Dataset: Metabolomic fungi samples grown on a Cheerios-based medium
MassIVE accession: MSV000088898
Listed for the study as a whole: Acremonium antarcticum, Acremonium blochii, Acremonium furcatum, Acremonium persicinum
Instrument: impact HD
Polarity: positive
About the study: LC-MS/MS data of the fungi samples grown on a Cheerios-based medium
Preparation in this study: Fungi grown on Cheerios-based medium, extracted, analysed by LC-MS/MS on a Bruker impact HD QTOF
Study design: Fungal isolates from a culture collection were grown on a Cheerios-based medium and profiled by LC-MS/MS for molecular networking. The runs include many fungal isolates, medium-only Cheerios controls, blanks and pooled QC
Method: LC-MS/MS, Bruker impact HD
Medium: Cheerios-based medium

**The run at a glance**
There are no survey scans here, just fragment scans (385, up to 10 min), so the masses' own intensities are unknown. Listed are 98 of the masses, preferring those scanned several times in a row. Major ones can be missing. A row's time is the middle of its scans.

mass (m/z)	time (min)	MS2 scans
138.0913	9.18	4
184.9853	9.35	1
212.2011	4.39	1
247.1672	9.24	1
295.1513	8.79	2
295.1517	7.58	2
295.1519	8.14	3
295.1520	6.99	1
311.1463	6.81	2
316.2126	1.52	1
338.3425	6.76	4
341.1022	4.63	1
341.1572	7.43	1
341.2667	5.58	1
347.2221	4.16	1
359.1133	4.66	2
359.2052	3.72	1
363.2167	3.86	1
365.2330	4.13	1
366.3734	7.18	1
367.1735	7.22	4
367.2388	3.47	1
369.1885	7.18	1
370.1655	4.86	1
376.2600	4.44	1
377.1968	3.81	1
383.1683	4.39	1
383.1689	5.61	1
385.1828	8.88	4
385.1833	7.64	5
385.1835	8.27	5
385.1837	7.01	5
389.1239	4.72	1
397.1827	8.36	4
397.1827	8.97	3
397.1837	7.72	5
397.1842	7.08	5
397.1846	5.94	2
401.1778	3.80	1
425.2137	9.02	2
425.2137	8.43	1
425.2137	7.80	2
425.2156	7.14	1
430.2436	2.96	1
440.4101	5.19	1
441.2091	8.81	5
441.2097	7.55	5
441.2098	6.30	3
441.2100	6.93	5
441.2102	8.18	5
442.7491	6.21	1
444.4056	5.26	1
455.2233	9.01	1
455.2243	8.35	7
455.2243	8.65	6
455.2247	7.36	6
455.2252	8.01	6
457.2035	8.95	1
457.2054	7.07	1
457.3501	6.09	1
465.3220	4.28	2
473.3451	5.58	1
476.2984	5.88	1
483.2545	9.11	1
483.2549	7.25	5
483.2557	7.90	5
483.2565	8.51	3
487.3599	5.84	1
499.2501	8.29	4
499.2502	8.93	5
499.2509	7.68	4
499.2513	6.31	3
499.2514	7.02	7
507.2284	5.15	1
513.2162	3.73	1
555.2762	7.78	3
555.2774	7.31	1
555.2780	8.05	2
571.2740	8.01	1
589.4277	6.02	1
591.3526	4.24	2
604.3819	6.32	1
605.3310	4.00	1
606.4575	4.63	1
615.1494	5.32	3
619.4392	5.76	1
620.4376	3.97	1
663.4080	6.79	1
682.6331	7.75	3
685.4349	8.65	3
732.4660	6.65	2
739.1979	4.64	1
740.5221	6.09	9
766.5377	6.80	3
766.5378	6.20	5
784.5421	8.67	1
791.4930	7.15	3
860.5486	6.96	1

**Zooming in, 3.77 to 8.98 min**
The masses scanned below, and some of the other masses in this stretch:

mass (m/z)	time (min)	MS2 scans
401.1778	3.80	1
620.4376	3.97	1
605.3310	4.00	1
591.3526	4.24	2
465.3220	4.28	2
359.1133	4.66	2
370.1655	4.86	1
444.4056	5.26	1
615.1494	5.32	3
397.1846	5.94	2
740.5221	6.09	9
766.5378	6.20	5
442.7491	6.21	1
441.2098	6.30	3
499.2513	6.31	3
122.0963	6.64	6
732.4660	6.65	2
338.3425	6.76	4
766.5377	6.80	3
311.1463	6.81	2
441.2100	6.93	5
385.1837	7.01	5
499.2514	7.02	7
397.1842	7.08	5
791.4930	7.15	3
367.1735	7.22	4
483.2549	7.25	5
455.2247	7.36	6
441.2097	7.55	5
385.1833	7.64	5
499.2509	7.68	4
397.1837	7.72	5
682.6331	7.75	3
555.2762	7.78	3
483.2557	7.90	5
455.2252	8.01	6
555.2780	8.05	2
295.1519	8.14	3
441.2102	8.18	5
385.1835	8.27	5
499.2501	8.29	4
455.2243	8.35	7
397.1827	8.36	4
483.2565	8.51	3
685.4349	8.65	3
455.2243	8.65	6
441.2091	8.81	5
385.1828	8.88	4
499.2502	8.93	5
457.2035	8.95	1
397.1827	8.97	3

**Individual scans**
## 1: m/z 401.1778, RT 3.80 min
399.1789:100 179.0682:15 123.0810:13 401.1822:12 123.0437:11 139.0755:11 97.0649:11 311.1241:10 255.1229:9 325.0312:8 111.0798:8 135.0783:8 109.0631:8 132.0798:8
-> By mass alone: 123.0810 C8H11O+.

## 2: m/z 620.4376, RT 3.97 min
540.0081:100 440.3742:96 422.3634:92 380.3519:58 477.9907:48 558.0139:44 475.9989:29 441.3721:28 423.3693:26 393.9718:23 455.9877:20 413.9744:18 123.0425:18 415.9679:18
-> Tentative composition C32H62NO10+. Estimated probability 0.72.
Annotated peaks:
m/z 380.3519 C24H46NO2+
m/z 422.3634 C26H48NO3+
m/z 440.3742 C26H50NO4+
m/z 441.3721 C30H49O2+

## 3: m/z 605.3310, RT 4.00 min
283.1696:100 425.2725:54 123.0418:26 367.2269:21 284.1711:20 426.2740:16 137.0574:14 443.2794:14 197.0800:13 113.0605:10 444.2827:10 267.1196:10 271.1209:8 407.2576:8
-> Tentative composition C33H49O10+. Estimated probability 0.80.
Annotated peaks:
m/z 113.0605 C6H9O2+
m/z 283.1696 C19H23O2+
m/z 367.2269 C24H31O3+
m/z 407.2576 C27H35O3+
m/z 425.2725 C20H41O9+
m/z 443.2794 C27H39O5+

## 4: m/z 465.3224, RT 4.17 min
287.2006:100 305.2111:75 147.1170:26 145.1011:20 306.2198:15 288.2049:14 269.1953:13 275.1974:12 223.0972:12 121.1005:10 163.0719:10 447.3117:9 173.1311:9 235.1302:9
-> Tentative composition C27H45O6+. Estimated probability 0.75.
Annotated peaks:
m/z 121.1005 C9H13+
m/z 145.1011 C11H13+
m/z 147.1170 C11H15+
m/z 173.1311 C13H17+
m/z 223.0972 C12H15O4+
m/z 287.2006 C19H27O2+
m/z 305.2111 C19H29O3+
m/z 447.3117 C27H43O5+ (H2O lost)
Ranked candidates for C27H44O6 [M+H]+:
atroviolacegenin, CC1C2C(CC3C4CC(O)C5CC(O)C(O)CC5(C)C4CCC32C)OC12CCC(CO)CO2 0.15
not listed 0.85

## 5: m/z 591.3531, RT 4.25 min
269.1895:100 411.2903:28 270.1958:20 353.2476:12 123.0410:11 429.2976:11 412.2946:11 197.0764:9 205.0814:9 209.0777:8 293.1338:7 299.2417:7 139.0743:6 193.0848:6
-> Tentative composition C33H51O9+. Estimated probability 0.80.
Annotated peaks:
m/z 139.0743 C8H11O2+
m/z 269.1895 C19H25O+
m/z 293.1338 C23H17+
m/z 353.2476 C24H33O2+
m/z 411.2903 C27H39O3+
m/z 429.2976 C27H41O4+

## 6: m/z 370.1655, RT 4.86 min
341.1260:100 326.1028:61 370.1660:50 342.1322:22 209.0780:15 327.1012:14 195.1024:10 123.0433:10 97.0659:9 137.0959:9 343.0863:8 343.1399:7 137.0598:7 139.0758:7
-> Tentative composition C21H24NO5+. Estimated probability 0.72.
Annotated peaks:
m/z 137.0959 C9H13O+
m/z 139.0758 C8H11O2+
m/z 326.1028 C18H16NO5+ (C3H8 lost)
m/z 370.1660 precursor

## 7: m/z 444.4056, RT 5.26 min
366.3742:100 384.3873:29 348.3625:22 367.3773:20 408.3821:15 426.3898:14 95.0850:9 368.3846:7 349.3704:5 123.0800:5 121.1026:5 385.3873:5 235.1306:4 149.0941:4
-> Tentative composition C26H54NO4+. Estimated probability 0.85.
Annotated peaks:
m/z 95.0850 C7H11+
m/z 123.0800 C8H11O+
m/z 348.3625 C24H46N+
m/z 366.3742 C24H48NO+ (C2H6O3 lost)
m/z 408.3821 C26H50NO2+ (2 H2O lost)
m/z 426.3898 C26H52NO3+ (H2O lost)

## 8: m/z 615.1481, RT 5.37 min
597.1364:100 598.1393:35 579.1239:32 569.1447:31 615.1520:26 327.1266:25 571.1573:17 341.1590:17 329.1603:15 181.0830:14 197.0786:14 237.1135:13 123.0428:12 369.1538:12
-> The ion is C33H27O12+. Estimated probability 0.98.
Annotated peaks:
m/z 569.1447 C32H25O10+ (CH2O2 lost)
m/z 571.1573 C32H27O10+ (CO2 lost)
m/z 579.1239 C33H23O10+ (2 H2O lost)
m/z 597.1364 C33H25O11+ (H2O lost)
m/z 615.1520 precursor

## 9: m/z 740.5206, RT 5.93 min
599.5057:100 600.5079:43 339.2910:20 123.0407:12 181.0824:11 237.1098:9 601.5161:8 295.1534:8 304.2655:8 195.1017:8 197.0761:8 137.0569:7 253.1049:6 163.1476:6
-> phosphatidylethanolamine; PE 36:4; C41H74NO8P; [M+H]+.
Annotated peaks:
m/z 163.1476 C12H19+
m/z 253.1049 C13H17O5+
m/z 295.1534 C16H23O5+
m/z 599.5057 C39H67O4+
m/z 601.5161 C39H69O4+

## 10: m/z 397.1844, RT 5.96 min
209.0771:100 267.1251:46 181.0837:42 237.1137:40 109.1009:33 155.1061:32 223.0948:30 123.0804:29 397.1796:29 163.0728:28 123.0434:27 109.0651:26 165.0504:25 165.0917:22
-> Tentative composition C18H30NaO8+. This spectrum alone may not be enough to confirm it. Estimated probability 0.58.
Annotated peaks:
m/z 109.0651 C7H9O+
m/z 109.1009 C8H13+
m/z 123.0804 C8H11O+
m/z 155.1061 C9H15O2+
m/z 163.0728 C8H12NaO2+
m/z 165.0917 C10H13O2+
m/z 397.1796 precursor

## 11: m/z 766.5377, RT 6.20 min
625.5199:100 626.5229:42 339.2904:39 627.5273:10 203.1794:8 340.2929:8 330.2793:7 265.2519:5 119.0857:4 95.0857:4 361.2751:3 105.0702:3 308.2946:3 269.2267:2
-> phosphatidylethanolamine; PE 38:5; C43H76NO8P; [M+H]+.
Annotated peaks:
m/z 203.1794 C15H23+
m/z 265.2519 C18H33O+
m/z 330.2793 C22H36NO+
m/z 339.2904 C21H39O3+
m/z 625.5199 C41H69O4+

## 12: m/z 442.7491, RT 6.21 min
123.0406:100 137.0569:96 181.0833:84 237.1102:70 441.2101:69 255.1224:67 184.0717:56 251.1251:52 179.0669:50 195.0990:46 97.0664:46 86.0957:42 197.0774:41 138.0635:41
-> By mass alone: 86.0957 C5H12N+.

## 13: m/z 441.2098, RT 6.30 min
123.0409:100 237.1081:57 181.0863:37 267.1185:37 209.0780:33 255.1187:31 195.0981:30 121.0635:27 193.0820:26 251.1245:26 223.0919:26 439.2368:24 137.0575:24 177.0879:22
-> Likely formula C20H34O9 ([M+Na]+, ion C20H34NaO9+). A better scan would help confirm this. Estimated probability 0.79.
Annotated peaks:
m/z 121.0635 C8H9O+
m/z 177.0879 C9H14NaO2+
m/z 223.0919 C10H16NaO4+
m/z 251.1245 C12H20NaO4+
m/z 267.1185 C12H20NaO5+

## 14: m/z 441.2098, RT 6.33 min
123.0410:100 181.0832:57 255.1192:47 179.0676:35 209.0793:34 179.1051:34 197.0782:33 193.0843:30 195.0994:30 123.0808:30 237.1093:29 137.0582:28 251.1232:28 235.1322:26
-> Likely formula C20H34O9 ([M+Na]+, ion C20H34NaO9+). A better scan would help confirm this. Estimated probability 0.77.
Annotated peaks:
m/z 123.0808 C8H11O+
m/z 235.1322 C14H19O3+
m/z 251.1232 C12H20NaO4+

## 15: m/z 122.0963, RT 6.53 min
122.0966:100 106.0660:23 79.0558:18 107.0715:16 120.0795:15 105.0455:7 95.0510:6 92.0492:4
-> Likely formula C8H11N ([M+H]+, ion C8H12N+).

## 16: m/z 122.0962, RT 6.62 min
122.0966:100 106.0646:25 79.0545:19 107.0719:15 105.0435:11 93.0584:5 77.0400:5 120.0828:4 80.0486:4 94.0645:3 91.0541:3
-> Likely formula C8H11N ([M+H]+, ion C8H12N+). Estimated probability 0.88.
Annotated peaks:
m/z 79.0545 C6H7+ (C2H5N lost)
m/z 80.0486 C5H6N+ (C3H6 lost)
m/z 91.0541 C7H7+ (CH5N lost)
m/z 94.0645 C6H8N+ (C2H4 lost)
m/z 106.0646 C7H8N+ (CH4 lost)
m/z 122.0966 precursor
Ranked candidates for C8H11N [M+H]+:
2,4,6-Trimethylpyridine, Cc1cc(C)nc(C)c1 0.21
3,5-Xylidine, Cc1cc(C)cc(N)c1 0.04
2,3-Xylidine, Cc1cccc(N)c1C 0.03
2,4-Dimethylaniline, Cc1ccc(N)c(C)c1 0.03
not listed 0.69

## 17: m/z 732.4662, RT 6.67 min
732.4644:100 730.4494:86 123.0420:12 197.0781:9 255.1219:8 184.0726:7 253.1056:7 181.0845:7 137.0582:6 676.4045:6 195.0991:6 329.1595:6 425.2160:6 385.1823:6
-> Candidate ion formulas, none certain: C39H67NNaO10+ 0.10.

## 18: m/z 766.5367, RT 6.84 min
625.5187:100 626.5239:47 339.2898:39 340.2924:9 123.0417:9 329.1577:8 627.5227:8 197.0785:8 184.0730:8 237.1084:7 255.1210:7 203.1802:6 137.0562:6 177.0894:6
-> The ion is C43H77NO8P+. Estimated probability 0.99. Class: Glycerophospholipids.
Annotated peaks:
m/z 177.0894 C11H13O2+
m/z 184.0730 C5H15NO4P+
m/z 203.1802 C15H23+
m/z 339.2898 C21H39O3+
m/z 625.5187 C41H69O4+

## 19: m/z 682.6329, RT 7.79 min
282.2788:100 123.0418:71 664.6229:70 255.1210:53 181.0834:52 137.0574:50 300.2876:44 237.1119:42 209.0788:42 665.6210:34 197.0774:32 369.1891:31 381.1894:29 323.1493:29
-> Tentatively the lipid Cer 42:1;O4 (C42H83NO5, [M+H]+).

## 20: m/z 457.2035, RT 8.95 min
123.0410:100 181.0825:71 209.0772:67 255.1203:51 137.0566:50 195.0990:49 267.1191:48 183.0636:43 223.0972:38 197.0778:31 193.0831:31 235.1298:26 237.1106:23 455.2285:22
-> Likely formula C20H34O10 ([M+Na]+, ion C20H34NaO10+). A better scan would help confirm this. Estimated probability 0.71.
Annotated peaks:
m/z 223.0972 C12H15O4+
m/z 235.1298 C12H20NaO3+
m/z 267.1191 C12H20NaO5+

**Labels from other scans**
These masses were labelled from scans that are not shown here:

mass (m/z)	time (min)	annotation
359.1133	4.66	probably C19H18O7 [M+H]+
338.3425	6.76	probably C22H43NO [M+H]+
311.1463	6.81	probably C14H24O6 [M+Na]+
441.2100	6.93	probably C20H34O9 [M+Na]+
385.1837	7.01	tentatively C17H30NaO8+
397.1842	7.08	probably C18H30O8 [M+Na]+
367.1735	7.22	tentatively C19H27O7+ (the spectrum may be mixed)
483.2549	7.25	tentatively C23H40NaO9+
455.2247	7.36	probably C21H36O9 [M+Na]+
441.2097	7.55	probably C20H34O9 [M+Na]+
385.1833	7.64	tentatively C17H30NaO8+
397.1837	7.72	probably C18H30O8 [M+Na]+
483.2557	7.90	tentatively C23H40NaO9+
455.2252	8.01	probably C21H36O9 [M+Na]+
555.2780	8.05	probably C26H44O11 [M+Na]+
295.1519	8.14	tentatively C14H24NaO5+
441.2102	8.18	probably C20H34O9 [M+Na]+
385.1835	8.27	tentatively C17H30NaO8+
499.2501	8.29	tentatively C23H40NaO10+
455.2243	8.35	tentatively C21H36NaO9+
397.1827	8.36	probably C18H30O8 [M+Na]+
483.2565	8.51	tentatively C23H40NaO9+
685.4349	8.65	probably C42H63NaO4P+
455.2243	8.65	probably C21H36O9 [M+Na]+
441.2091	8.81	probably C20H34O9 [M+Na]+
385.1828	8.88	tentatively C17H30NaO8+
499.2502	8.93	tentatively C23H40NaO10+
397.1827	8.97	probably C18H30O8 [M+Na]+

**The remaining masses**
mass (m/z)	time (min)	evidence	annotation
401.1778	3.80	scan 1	unassigned
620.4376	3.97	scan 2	tentatively C32H62NO10+
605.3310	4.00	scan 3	tentatively C33H49O10+
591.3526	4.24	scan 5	tentatively C33H51O9+
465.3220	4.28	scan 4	tentatively C27H45O6+
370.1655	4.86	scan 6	tentatively C21H24NO5+
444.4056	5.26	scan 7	tentatively C26H54NO4+
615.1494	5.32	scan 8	C33H27O12+
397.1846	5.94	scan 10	tentatively C18H30NaO8+
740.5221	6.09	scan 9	PE 36:4, C41H74NO8P [M+H]+
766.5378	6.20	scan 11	PE 38:5, C43H76NO8P [M+H]+
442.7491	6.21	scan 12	unassigned
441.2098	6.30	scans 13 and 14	probably C20H34O9 [M+Na]+
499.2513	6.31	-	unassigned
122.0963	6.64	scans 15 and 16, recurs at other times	probably C8H11N [M+H]+ (perhaps background, or a peak's tail)
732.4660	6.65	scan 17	unassigned
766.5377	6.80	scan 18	C43H77NO8P+
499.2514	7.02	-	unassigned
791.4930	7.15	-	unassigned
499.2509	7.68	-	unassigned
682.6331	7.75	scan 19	tentatively Cer 42:1;O4, C42H83NO5 [M+H]+
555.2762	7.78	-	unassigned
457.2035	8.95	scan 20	probably C20H34O10 [M+Na]+